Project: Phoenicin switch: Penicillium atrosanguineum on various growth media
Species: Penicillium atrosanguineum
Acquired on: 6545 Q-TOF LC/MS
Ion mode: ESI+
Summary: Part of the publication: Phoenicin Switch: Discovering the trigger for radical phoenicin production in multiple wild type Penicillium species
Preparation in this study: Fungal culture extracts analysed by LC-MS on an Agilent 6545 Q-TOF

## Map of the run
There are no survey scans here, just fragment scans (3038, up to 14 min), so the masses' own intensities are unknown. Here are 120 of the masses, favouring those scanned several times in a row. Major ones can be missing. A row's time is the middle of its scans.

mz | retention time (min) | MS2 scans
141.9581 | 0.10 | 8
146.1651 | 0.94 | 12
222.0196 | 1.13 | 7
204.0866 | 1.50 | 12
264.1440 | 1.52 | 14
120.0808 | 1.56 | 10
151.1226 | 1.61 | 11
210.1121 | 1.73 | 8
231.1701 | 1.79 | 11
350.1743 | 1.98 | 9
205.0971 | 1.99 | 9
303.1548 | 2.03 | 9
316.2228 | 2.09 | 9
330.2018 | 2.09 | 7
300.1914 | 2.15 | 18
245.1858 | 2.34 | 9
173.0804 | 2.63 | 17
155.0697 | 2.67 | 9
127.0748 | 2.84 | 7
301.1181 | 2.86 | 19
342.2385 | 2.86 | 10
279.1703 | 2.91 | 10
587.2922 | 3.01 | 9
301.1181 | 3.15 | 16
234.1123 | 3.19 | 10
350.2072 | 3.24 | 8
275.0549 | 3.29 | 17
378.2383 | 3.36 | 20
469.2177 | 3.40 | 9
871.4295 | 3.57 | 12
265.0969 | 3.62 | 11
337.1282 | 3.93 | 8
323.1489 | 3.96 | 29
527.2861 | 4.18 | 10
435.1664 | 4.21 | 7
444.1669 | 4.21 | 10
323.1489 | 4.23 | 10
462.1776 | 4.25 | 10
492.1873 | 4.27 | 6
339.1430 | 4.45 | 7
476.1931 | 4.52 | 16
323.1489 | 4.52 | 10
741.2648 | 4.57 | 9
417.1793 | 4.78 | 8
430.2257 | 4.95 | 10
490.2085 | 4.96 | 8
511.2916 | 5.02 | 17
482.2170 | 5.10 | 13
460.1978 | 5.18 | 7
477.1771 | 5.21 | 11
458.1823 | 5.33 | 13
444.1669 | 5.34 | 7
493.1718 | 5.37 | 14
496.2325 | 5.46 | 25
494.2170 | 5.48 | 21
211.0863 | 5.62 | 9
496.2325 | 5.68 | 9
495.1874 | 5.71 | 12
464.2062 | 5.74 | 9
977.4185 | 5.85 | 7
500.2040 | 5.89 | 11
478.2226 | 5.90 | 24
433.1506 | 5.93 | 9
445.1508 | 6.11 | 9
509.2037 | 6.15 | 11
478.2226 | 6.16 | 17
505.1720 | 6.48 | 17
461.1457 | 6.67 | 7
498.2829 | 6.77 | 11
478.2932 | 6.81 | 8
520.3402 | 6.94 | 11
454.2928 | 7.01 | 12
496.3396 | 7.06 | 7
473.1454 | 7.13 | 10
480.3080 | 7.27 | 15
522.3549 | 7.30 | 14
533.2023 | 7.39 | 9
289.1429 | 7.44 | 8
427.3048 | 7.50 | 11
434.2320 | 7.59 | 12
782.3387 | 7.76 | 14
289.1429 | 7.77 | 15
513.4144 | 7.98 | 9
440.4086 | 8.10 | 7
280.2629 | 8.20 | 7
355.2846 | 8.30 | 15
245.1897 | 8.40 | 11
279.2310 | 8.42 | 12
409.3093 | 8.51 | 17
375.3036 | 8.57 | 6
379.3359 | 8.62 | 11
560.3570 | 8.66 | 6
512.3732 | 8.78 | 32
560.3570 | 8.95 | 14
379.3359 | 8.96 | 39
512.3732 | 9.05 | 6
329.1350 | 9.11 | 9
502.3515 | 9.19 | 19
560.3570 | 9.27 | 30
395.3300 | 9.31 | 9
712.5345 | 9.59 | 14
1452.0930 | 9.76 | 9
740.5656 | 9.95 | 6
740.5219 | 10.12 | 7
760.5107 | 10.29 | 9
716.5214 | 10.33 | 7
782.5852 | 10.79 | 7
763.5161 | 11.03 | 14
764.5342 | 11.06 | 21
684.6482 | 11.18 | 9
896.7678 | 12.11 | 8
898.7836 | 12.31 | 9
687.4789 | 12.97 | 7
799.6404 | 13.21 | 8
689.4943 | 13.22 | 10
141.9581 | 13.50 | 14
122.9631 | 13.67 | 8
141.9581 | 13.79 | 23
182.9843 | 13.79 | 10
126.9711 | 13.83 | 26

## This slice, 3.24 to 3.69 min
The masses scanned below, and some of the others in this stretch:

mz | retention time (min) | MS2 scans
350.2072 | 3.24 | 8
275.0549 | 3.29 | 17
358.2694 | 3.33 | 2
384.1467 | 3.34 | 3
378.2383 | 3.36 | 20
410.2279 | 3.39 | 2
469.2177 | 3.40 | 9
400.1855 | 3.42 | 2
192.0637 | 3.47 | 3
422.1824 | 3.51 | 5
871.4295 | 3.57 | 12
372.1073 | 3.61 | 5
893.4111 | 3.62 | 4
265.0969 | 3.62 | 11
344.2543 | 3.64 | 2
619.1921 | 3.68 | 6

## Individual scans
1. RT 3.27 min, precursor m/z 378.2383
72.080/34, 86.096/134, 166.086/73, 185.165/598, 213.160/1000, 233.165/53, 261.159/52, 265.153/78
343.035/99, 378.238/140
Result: [M+H]+ of C20H31N3O4; a weak lead is Ile-Val-Phe, CCC(C)C(N)C(=O)NC(C(=O)NC(Cc1ccccc1)C(=O)O)C(C)C or something close to it. Confidence 0.52.
Assigned peaks: m/z 378.238 C20H32N3O4+ precursor | m/z 261.159 C15H21N2O2+ | m/z 233.165 C14H21N2O+ | m/z 213.160 C11H21N2O2+ | m/z 185.165 C10H21N2O+ | m/z 166.086 C9H12NO2+ | m/z 86.096 C5H12N+
Ranked candidates for C20H31N3O4 [M+H]+: Ile-Val-Phe, CCC(C)C(N)C(=O)NC(C(=O)NC(Cc1ccccc1)C(=O)O)C(C)C 0.12 | Leu-Val-Phe, CC(C)CC(N)C(=O)NC(C(=O)NC(Cc1ccccc1)C(=O)O)C(C)C 0.10 | Val-Leu-Phe, CC(C)CC(NC(=O)C(N)C(C)C)C(=O)NC(Cc1ccccc1)C(=O)O 0.07 | Val-Ile-Phe, CCC(C)C(NC(=O)C(N)C(C)C)C(=O)NC(Cc1ccccc1)C(=O)O 0.06 | none of these 0.65

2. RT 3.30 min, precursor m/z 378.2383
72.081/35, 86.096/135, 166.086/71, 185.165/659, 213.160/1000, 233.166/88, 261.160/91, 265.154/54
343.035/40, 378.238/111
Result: [M+H]+ of C20H31N3O4; a weak lead is Ile-Val-Phe, CCC(C)C(N)C(=O)NC(C(=O)NC(Cc1ccccc1)C(=O)O)C(C)C or something close to it. Confidence 0.52. Class: Polypeptides.
Assigned peaks: m/z 378.238 C20H32N3O4+ precursor | m/z 265.154 C14H21N2O3+ | m/z 261.160 C15H21N2O2+ | m/z 213.160 C11H21N2O2+ | m/z 185.165 C10H21N2O+ | m/z 166.086 C9H12NO2+ | m/z 86.096 C5H12N+
Ranked candidates for C20H31N3O4 [M+H]+: Ile-Val-Phe, CCC(C)C(N)C(=O)NC(C(=O)NC(Cc1ccccc1)C(=O)O)C(C)C 0.12 | Leu-Val-Phe, CC(C)CC(N)C(=O)NC(C(=O)NC(Cc1ccccc1)C(=O)O)C(C)C 0.10 | Val-Leu-Phe, CC(C)CC(NC(=O)C(N)C(C)C)C(=O)NC(Cc1ccccc1)C(=O)O 0.07 | Val-Ile-Phe, CCC(C)C(NC(=O)C(N)C(C)C)C(=O)NC(Cc1ccccc1)C(=O)O 0.06 | none of these 0.65

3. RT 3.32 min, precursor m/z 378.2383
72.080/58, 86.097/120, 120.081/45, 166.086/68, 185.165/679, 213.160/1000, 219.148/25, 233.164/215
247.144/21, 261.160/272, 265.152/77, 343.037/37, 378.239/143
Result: [M+H]+ of C20H31N3O4; a weak lead is Ile-Val-Phe, CCC(C)C(N)C(=O)NC(C(=O)NC(Cc1ccccc1)C(=O)O)C(C)C or something close to it. Confidence 0.52.
Assigned peaks: m/z 378.239 C20H32N3O4+ precursor | m/z 261.160 C15H21N2O2+ | m/z 233.164 C14H21N2O+ | m/z 213.160 C11H21N2O2+ | m/z 185.165 C10H21N2O+ | m/z 166.086 C9H12NO2+ | m/z 120.081 C8H10N+ | m/z 86.097 C5H12N+ | m/z 72.080 C4H10N+
Ranked candidates for C20H31N3O4 [M+H]+: Ile-Val-Phe, CCC(C)C(N)C(=O)NC(C(=O)NC(Cc1ccccc1)C(=O)O)C(C)C 0.12 | Leu-Val-Phe, CC(C)CC(N)C(=O)NC(C(=O)NC(Cc1ccccc1)C(=O)O)C(C)C 0.10 | Val-Leu-Phe, CC(C)CC(NC(=O)C(N)C(C)C)C(=O)NC(Cc1ccccc1)C(=O)O 0.07 | Val-Ile-Phe, CCC(C)C(NC(=O)C(N)C(C)C)C(=O)NC(Cc1ccccc1)C(=O)O 0.06 | none of these 0.65

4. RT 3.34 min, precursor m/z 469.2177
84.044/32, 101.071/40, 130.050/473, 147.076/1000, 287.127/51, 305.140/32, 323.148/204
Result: Likely formula C22H32N2O9 ([M+H]+, ion C22H33N2O9+). Confidence 0.84. Class: Carboxylic acids and derivatives.
Assigned peaks: m/z 323.148 C17H23O6+ | m/z 287.127 C17H19O4+ | m/z 147.076 C5H11N2O3+ | m/z 130.050 C5H8NO3+

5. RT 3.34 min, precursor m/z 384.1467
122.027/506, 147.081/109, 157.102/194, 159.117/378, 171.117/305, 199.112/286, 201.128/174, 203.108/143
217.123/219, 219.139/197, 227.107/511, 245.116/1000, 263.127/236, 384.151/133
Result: Tentative composition C18H26NO6S+. Confidence 0.55.
Assigned peaks: m/z 384.151 C18H26NO6S+ precursor | m/z 263.127 C15H19O4+ | m/z 245.116 C15H17O3+ | m/z 227.107 C15H15O2+ | m/z 217.123 C14H17O2+ | m/z 201.128 C14H17O+ | m/z 199.112 C14H15O+ | m/z 171.117 C13H15+ | m/z 159.117 C12H15+ | m/z 157.102 C12H13+ | m/z 147.081 C10H11O+ | m/z 122.027 C3H8NO2S+

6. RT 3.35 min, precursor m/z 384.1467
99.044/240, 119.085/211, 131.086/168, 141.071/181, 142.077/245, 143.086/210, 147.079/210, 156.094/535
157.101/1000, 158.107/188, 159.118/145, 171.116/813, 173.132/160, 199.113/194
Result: Tentative composition C18H26NO6S+. A better scan would help confirm this. Confidence 0.70.
Assigned peaks: m/z 173.132 C13H17+ | m/z 171.116 C13H15+ | m/z 157.101 C12H13+ | m/z 156.094 C12H12+• | m/z 143.086 C11H11+ | m/z 142.077 C11H10+• | m/z 131.086 C10H11+ | m/z 119.085 C9H11+ | m/z 99.044 C5H7O2+

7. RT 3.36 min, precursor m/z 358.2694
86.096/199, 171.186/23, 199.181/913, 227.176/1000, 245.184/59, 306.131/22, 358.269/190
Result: Likely formula C18H35N3O4 ([M+H]+, ion C18H36N3O4+). Confidence 0.96.
Assigned peaks: m/z 358.269 C18H36N3O4+ precursor | m/z 227.176 C12H23N2O2+ | m/z 199.181 C11H23N2O+ | m/z 86.096 C5H12N+
Ranked candidates for C18H35N3O4 [M+H]+: Leu-leu-leu, CC(C)CC(N)C(=O)NC(CC(C)C)C(=O)NC(CC(C)C)C(=O)O 0.17 | Ile-Ile-Ile, CCC(C)C(N)C(=O)NC(C(=O)NC(C(=O)O)C(C)CC)C(C)CC 0.03 | none of these 0.80

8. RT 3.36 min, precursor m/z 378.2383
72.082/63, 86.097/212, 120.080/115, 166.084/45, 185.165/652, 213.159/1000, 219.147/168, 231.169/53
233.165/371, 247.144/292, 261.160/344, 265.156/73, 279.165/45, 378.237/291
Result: [M+H]+ of C20H31N3O4; a weak lead is Ile-Val-Phe, CCC(C)C(N)C(=O)NC(C(=O)NC(Cc1ccccc1)C(=O)O)C(C)C or something close to it. Confidence 0.52. Class: Polypeptides.
Assigned peaks: m/z 378.237 C20H32N3O4+ precursor | m/z 261.160 C15H21N2O2+ | m/z 247.144 C14H19N2O2+ | m/z 233.165 C14H21N2O+ | m/z 213.159 C11H21N2O2+ | m/z 185.165 C10H21N2O+ | m/z 86.097 C5H12N+
Ranked candidates for C20H31N3O4 [M+H]+: Ile-Val-Phe, CCC(C)C(N)C(=O)NC(C(=O)NC(Cc1ccccc1)C(=O)O)C(C)C 0.12 | Leu-Val-Phe, CC(C)CC(N)C(=O)NC(C(=O)NC(Cc1ccccc1)C(=O)O)C(C)C 0.10 | Val-Leu-Phe, CC(C)CC(NC(=O)C(N)C(C)C)C(=O)NC(Cc1ccccc1)C(=O)O 0.07 | Val-Ile-Phe, CCC(C)C(NC(=O)C(N)C(C)C)C(=O)NC(Cc1ccccc1)C(=O)O 0.06 | none of these 0.65

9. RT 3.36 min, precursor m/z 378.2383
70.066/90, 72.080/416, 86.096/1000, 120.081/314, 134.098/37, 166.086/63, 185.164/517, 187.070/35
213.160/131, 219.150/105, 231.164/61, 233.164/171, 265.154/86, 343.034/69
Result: Likely formula C20H31N3O4 ([M+H]+, ion C20H32N3O4+). Confidence 0.97. Class: Polypeptides.
Assigned peaks: m/z 265.154 C14H21N2O3+ | m/z 233.164 C14H21N2O+ | m/z 219.150 C13H19N2O+ | m/z 213.160 C11H21N2O2+ | m/z 185.164 C10H21N2O+ | m/z 166.086 C9H12NO2+ | m/z 120.081 C8H10N+ | m/z 86.096 C5H12N+ | m/z 72.080 C4H10N+ | m/z 70.066 C4H8N+
Ranked candidates for C20H31N3O4 [M+H]+: Val-Leu-Phe, CC(C)CC(NC(=O)C(N)C(C)C)C(=O)NC(Cc1ccccc1)C(=O)O 0.19 | Val-Ile-Phe, CCC(C)C(NC(=O)C(N)C(C)C)C(=O)NC(Cc1ccccc1)C(=O)O 0.08 | none of these 0.73

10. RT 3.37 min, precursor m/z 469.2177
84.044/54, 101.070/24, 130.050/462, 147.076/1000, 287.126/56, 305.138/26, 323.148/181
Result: Likely formula C22H32N2O9 ([M+H]+, ion C22H33N2O9+). Confidence 0.84.
Assigned peaks: m/z 323.148 C17H23O6+ | m/z 147.076 C5H11N2O3+ | m/z 130.050 C5H8NO3+ | m/z 84.044 C4H6NO+

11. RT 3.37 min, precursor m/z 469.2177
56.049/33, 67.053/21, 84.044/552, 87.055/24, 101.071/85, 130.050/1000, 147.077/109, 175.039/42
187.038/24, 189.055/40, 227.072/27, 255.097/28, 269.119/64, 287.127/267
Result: Likely formula C22H32N2O9 ([M+H]+, ion C22H33N2O9+). Confidence 0.71. Class: Carboxylic acids and derivatives.
Assigned peaks: m/z 287.127 C17H19O4+ | m/z 189.055 C11H9O3+ | m/z 175.039 C10H7O3+ | m/z 147.077 C5H11N2O3+ | m/z 130.050 C5H8NO3+ | m/z 101.071 C4H9N2O+ | m/z 84.044 C4H6NO+

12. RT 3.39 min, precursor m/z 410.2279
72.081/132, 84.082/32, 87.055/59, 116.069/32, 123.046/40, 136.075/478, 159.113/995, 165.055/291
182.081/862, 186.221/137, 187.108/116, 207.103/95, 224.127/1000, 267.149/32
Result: Likely formula C20H31N3O6 ([M+H]+, ion C20H32N3O6+). A better scan would help confirm this. Confidence 0.90.
Assigned peaks: m/z 224.127 C12H18NO3+ | m/z 187.108 C8H15N2O3+ | m/z 186.221 C12H28N+ | m/z 182.081 C9H12NO3+ | m/z 165.055 C9H9O3+ | m/z 159.113 C7H15N2O2+ | m/z 136.075 C8H10NO+ | m/z 87.055 C3H7N2O+ | m/z 72.081 C4H10N+

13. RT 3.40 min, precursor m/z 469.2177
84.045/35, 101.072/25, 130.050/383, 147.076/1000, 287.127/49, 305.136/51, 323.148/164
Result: Likely formula C22H32N2O9 ([M+H]+, ion C22H33N2O9+). Confidence 0.84.
Assigned peaks: m/z 323.148 C17H23O6+ | m/z 287.127 C17H19O4+ | m/z 147.076 C5H11N2O3+ | m/z 130.050 C5H8NO3+

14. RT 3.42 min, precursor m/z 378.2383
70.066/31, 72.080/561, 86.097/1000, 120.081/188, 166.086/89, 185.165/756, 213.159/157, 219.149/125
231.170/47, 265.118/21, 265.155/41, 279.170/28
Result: Likely formula C20H31N3O4 ([M+H]+, ion C20H32N3O4+). Confidence 0.99. Class: Polypeptides.
Assigned peaks: m/z 265.155 C14H21N2O3+ | m/z 231.170 C11H23N2O3+ | m/z 219.149 C13H19N2O+ | m/z 213.159 C11H21N2O2+ | m/z 185.165 C10H21N2O+ | m/z 166.086 C9H12NO2+ | m/z 120.081 C8H10N+ | m/z 86.097 C5H12N+ | m/z 72.080 C4H10N+
Ranked candidates for C20H31N3O4 [M+H]+: Val-Leu-Phe, CC(C)CC(NC(=O)C(N)C(C)C)C(=O)NC(Cc1ccccc1)C(=O)O 0.19 | Val-Ile-Phe, CCC(C)C(NC(=O)C(N)C(C)C)C(=O)NC(Cc1ccccc1)C(=O)O 0.08 | none of these 0.73

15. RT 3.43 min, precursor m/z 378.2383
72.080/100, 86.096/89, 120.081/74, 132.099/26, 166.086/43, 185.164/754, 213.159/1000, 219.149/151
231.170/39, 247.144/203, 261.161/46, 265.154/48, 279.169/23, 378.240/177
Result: [M+H]+ of C20H31N3O4; a weak lead is Ile-Val-Phe, CCC(C)C(N)C(=O)NC(C(=O)NC(Cc1ccccc1)C(=O)O)C(C)C or something close to it. Confidence 0.52. Class: Polypeptides.
Assigned peaks: m/z 378.240 C20H32N3O4+ precursor | m/z 265.154 C14H21N2O3+ | m/z 247.144 C14H19N2O2+ | m/z 219.149 C13H19N2O+ | m/z 213.159 C11H21N2O2+ | m/z 185.164 C10H21N2O+ | m/z 166.086 C9H12NO2+ | m/z 120.081 C8H10N+ | m/z 86.096 C5H12N+ | m/z 72.080 C4H10N+
Ranked candidates for C20H31N3O4 [M+H]+: Ile-Val-Phe, CCC(C)C(N)C(=O)NC(C(=O)NC(Cc1ccccc1)C(=O)O)C(C)C 0.12 | Leu-Val-Phe, CC(C)CC(N)C(=O)NC(C(=O)NC(Cc1ccccc1)C(=O)O)C(C)C 0.10 | Val-Leu-Phe, CC(C)CC(NC(=O)C(N)C(C)C)C(=O)NC(Cc1ccccc1)C(=O)O 0.07 | Val-Ile-Phe, CCC(C)C(NC(=O)C(N)C(C)C)C(=O)NC(Cc1ccccc1)C(=O)O 0.06 | none of these 0.65

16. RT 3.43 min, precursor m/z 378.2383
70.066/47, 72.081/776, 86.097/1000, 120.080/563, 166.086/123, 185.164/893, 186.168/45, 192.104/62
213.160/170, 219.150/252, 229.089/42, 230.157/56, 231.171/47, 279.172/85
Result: Likely formula C20H31N3O4 ([M+H]+, ion C20H32N3O4+). Confidence 0.98.
Assigned peaks: m/z 231.171 C11H23N2O3+ | m/z 219.150 C13H19N2O+ | m/z 213.160 C11H21N2O2+ | m/z 185.164 C10H21N2O+ | m/z 166.086 C9H12NO2+ | m/z 120.080 C8H10N+ | m/z 86.097 C5H12N+ | m/z 72.081 C4H10N+ | m/z 70.066 C4H8N+
Ranked candidates for C20H31N3O4 [M+H]+: Val-Leu-Phe, CC(C)CC(NC(=O)C(N)C(C)C)C(=O)NC(Cc1ccccc1)C(=O)O 0.19 | Val-Ile-Phe, CCC(C)C(NC(=O)C(N)C(C)C)C(=O)NC(Cc1ccccc1)C(=O)O 0.08 | none of these 0.73

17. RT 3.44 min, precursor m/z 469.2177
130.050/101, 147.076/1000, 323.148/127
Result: Likely formula C22H32N2O9 ([M+H]+, ion C22H33N2O9+). Confidence 0.84.
Assigned peaks: m/z 147.076 C5H11N2O3+ | m/z 130.050 C5H8NO3+

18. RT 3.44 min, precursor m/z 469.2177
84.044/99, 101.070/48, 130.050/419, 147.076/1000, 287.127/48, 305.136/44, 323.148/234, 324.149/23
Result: Likely formula C22H32N2O9 ([M+H]+, ion C22H33N2O9+). Confidence 0.84.
Assigned peaks: m/z 323.148 C17H23O6+ | m/z 287.127 C17H19O4+ | m/z 147.076 C5H11N2O3+ | m/z 130.050 C5H8NO3+ | m/z 101.070 C4H9N2O+ | m/z 84.044 C4H6NO+

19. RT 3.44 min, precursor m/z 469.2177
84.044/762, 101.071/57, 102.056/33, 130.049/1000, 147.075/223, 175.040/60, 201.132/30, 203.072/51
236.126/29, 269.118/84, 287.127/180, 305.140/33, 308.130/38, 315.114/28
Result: Likely formula C22H32N2O9 ([M+H]+, ion C22H33N2O9+). Confidence 0.70.
Assigned peaks: m/z 287.127 C17H19O4+ | m/z 130.049 C5H8NO3+ | m/z 101.071 C4H9N2O+ | m/z 84.044 C4H6NO+

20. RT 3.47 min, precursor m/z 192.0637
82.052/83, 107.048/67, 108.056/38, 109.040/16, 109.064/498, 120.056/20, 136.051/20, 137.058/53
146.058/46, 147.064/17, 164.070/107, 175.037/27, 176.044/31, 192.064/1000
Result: Mass differences fit CO to 164.070.

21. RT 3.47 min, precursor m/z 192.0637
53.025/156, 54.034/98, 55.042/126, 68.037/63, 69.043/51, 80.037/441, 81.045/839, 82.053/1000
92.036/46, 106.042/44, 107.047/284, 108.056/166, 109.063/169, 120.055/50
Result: Small ions: 81.045 C4H5N2+, 54.034 C3H4N+.

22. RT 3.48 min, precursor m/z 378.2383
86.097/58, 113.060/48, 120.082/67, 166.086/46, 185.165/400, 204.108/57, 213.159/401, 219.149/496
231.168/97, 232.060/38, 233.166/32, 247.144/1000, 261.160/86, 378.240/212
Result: Likely formula C20H31N3O4 ([M+H]+, ion C20H32N3O4+). Confidence 0.93. Class: Polypeptides. A better scan would help confirm this.
Assigned peaks: m/z 378.240 C20H32N3O4+ precursor | m/z 261.160 C15H21N2O2+ | m/z 247.144 C14H19N2O2+ | m/z 219.149 C13H19N2O+ | m/z 213.159 C11H21N2O2+ | m/z 185.165 C10H21N2O+ | m/z 166.086 C9H12NO2+ | m/z 120.082 C8H10N+ | m/z 113.060 C6H9O2+ | m/z 86.097 C5H12N+
Ranked candidates for C20H31N3O4 [M+H]+: Val-Leu-Phe, CC(C)CC(NC(=O)C(N)C(C)C)C(=O)NC(Cc1ccccc1)C(=O)O 0.17 | Val-Ile-Phe, CCC(C)C(NC(=O)C(N)C(C)C)C(=O)NC(Cc1ccccc1)C(=O)O 0.07 | none of these 0.76

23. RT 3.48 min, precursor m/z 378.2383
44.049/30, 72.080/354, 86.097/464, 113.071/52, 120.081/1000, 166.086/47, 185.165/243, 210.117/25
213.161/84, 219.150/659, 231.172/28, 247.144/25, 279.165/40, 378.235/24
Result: [M+H]+ of C20H31N3O4; a weak lead is Ile-Val-Phe, CCC(C)C(N)C(=O)NC(C(=O)NC(Cc1ccccc1)C(=O)O)C(C)C or something close to it. Confidence 0.52. Class: Polypeptides.
Assigned peaks: m/z 378.235 C20H32N3O4+ precursor | m/z 219.150 C13H19N2O+ | m/z 185.165 C10H21N2O+ | m/z 166.086 C9H12NO2+ | m/z 120.081 C8H10N+ | m/z 113.071 C5H9N2O+ | m/z 86.097 C5H12N+ | m/z 72.080 C4H10N+
Ranked candidates for C20H31N3O4 [M+H]+: Ile-Val-Phe, CCC(C)C(N)C(=O)NC(C(=O)NC(Cc1ccccc1)C(=O)O)C(C)C 0.12 | Leu-Val-Phe, CC(C)CC(N)C(=O)NC(C(=O)NC(Cc1ccccc1)C(=O)O)C(C)C 0.10 | Val-Leu-Phe, CC(C)CC(NC(=O)C(N)C(C)C)C(=O)NC(Cc1ccccc1)C(=O)O 0.07 | Val-Ile-Phe, CCC(C)C(NC(=O)C(N)C(C)C)C(=O)NC(Cc1ccccc1)C(=O)O 0.06 | none of these 0.65

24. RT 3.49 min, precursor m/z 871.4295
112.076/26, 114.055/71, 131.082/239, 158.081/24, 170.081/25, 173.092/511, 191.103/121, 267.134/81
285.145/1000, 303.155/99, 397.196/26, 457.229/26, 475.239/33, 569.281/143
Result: Likely formula C39H62N6O16 ([M+H]+, ion C39H63N6O16+). Confidence 0.80.
Assigned peaks: m/z 303.155 C13H23N2O6+ | m/z 267.134 C13H19N2O4+ | m/z 191.103 C7H15N2O4+ | m/z 173.092 C7H13N2O3+ | m/z 131.082 C5H11N2O2+ | m/z 114.055 C5H8NO2+
Ranked candidates for C39H62N6O16 [M+H]+: CC(=O)NC(CCCN(O)C(=O)C=C(C)CCOC(=O)C(CCCN(O)C(=O)C=C(C)CCOC(=O)C(CCCN(O)C(=O)C=C(C)CCO)NC(C)=O)NC(C)=O)C(=O)O (in silico) 0.18 | none of these 0.82

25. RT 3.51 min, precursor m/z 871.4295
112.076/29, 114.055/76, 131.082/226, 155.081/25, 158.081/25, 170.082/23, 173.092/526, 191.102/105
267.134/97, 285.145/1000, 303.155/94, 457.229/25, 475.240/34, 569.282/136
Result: Likely formula C39H62N6O16 ([M+H]+, ion C39H63N6O16+). Confidence 0.80.
Assigned peaks: m/z 569.282 C26H41N4O10+ | m/z 267.134 C13H19N2O4+ | m/z 191.102 C7H15N2O4+ | m/z 173.092 C7H13N2O3+ | m/z 131.082 C5H11N2O2+ | m/z 114.055 C5H8NO2+
Ranked candidates for C39H62N6O16 [M+H]+: CC(=O)NC(CCCN(O)C(=O)C=C(C)CCOC(=O)C(CCCN(O)C(=O)C=C(C)CCOC(=O)C(CCCN(O)C(=O)C=C(C)CCO)NC(C)=O)NC(C)=O)C(=O)O (in silico) 0.18 | none of these 0.82

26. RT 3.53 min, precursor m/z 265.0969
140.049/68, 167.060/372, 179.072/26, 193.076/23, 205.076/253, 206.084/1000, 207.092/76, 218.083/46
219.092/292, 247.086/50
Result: Likely Perlolyrine, OCc1ccc(-c2nccc3c2[nH]c2ccccc23)o1 (C16H12N2O2, [M+H]+). Confidence 0.77.
Assigned peaks: m/z 247.086 C16H11N2O+ (loss of H2O) | m/z 219.092 C15H11N2+ (loss of CH2O2) | m/z 207.092 C14H11N2+ (loss of C2H2O2) | m/z 206.084 C14H10N2+• | m/z 205.076 C14H9N2+ (loss of C2H4O2) | m/z 167.060 C11H7N2+ (*c1nccc2c1[nH]c1ccccc12) | m/z 140.049 C10H6N+
Ranked candidates for C16H12N2O2 [M+H]+: Perlolyrine, OCc1ccc(-c2nccc3c2[nH]c2ccccc23)o1 0.77 | [2-(9H-pyrido[3,4-b]indol-1-yl)furan-3-yl]methanol, OCc1ccoc1-c1nccc2c1[nH]c1ccccc12 0.03 | none of these 0.20

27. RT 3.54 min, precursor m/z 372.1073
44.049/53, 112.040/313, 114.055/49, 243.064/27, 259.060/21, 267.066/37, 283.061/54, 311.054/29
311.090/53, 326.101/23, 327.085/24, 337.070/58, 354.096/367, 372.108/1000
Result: Likely formula C19H17NO7 ([M+H]+, ion C19H18NO7+). Confidence 0.85.
Assigned peaks: m/z 372.108 C19H18NO7+ precursor | m/z 354.096 C19H16NO6+ (loss of H2O) | m/z 337.070 C19H13O6+ (loss of H2O + NH3) | m/z 327.085 C18H15O6+ (loss of CH3NO) | m/z 311.090 C18H15O5+ (loss of CH3NO2) | m/z 259.060 C14H11O5+ | m/z 243.064 C14H11O4+ | m/z 114.055 C5H8NO2+ | m/z 112.040 C5H6NO2+ | m/z 44.049 C2H6N+
Ranked candidates for C19H17NO7 [M+H]+: CC(=O)c1c(O)c(C)c(O)c2c1OC1=CC(=O)C(=C(O)C=CN)C(=O)C12C (in silico) 0.15 | CC(=O)c1c(O)c(C(C)=O)c2c(c1O)C1(C)C(=O)C(=C(C)N)C(=O)C=C1O2 (in silico) 0.03 | none of these 0.82

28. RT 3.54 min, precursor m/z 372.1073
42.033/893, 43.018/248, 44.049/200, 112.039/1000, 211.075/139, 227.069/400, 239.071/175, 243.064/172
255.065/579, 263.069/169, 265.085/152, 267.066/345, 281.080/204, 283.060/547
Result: Likely formula C19H17NO7 ([M+H]+, ion C19H18NO7+). Confidence 0.90.
Assigned peaks: m/z 283.060 C16H11O5+ (loss of C3H7NO2) | m/z 281.080 C17H13O4+ (loss of C2H5NO3) | m/z 267.066 C16H11O4+ | m/z 255.065 C15H11O4+ | m/z 227.069 C14H11O3+ | m/z 211.075 C14H11O2+ | m/z 112.039 C5H6NO2+ | m/z 44.049 C2H6N+ | m/z 43.018 C2H3O+ | m/z 42.033 C2H4N+
Ranked candidates for C19H17NO7 [M+H]+: CC(=O)c1c(O)c(C)c(O)c2c1OC1=CC(=O)C(=C(C)NC=O)C(=O)C12C (in silico) 0.07 | CC(=O)c1c(O)c(C)c(O)c2c1OC1=CC(=O)C(=C(O)C=CN)C(=O)C12C (in silico) 0.05 | none of these 0.88

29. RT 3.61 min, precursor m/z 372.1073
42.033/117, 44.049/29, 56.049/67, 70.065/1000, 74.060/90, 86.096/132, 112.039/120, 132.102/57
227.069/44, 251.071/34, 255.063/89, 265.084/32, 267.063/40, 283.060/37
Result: Tentative composition C19H18NO7+. A better scan would help confirm this. Confidence 0.79.
Assigned peaks: m/z 227.069 C14H11O3+ | m/z 112.039 C5H6NO2+ | m/z 74.060 C3H8NO+ | m/z 70.065 C4H8N+ | m/z 56.049 C3H6N+ | m/z 42.033 C2H4N+

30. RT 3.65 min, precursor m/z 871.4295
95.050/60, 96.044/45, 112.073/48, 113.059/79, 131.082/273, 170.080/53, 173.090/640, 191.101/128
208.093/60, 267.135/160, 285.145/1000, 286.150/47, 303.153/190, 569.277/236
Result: Likely formula C39H62N6O16 ([M+H]+, ion C39H63N6O16+). Confidence 0.78.
Assigned peaks: m/z 303.153 C11H21N5O5+• | m/z 267.135 C14H15N6+ | m/z 208.093 C6H14N3O5+ | m/z 131.082 C5H11N2O2+ | m/z 113.059 C6H9O2+ | m/z 96.044 C5H6NO+ | m/z 95.050 C6H7O+
Ranked candidates for C39H62N6O16 [M+H]+: CC(=O)NC(CCCN(O)C(=O)C=C(C)CCOC(=O)C(CCCN(O)C(=O)C=C(C)CCOC(=O)C(CCCN(O)C(=O)C=C(C)CCO)NC(C)=O)NC(C)=O)C(=O)O (in silico) 0.18 | none of these 0.82

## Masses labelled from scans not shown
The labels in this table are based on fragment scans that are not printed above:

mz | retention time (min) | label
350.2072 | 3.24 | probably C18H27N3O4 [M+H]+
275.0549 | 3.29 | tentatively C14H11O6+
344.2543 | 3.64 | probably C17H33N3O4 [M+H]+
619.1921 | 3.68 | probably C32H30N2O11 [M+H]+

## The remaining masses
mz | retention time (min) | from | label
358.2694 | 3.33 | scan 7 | probably C18H35N3O4 [M+H]+
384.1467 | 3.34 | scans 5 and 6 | tentatively C18H26NO6S+
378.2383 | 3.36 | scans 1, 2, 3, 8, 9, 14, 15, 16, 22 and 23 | tentatively Ile-Val-Phe or an isomer, C20H31N3O4 [M+H]+
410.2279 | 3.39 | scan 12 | probably C20H31N3O6 [M+H]+
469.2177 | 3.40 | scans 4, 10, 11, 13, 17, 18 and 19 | probably C22H32N2O9 [M+H]+
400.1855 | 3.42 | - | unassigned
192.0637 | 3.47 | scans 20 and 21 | unassigned
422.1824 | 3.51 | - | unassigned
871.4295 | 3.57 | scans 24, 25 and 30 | probably C39H62N6O16 [M+H]+
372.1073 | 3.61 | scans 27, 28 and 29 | probably C19H17NO7 [M+H]+
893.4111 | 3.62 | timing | probably [M+Na]+ of the molecule that gives 871.4295 (C39H62N6O16)
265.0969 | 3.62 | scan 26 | likely Perlolyrine, C16H12N2O2 [M+H]+

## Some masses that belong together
- At 3.57 min, 2 masses probably come from one molecule, C39H62N6O16: 871.4295 [M+H]+ and 893.4111 [M+Na]+.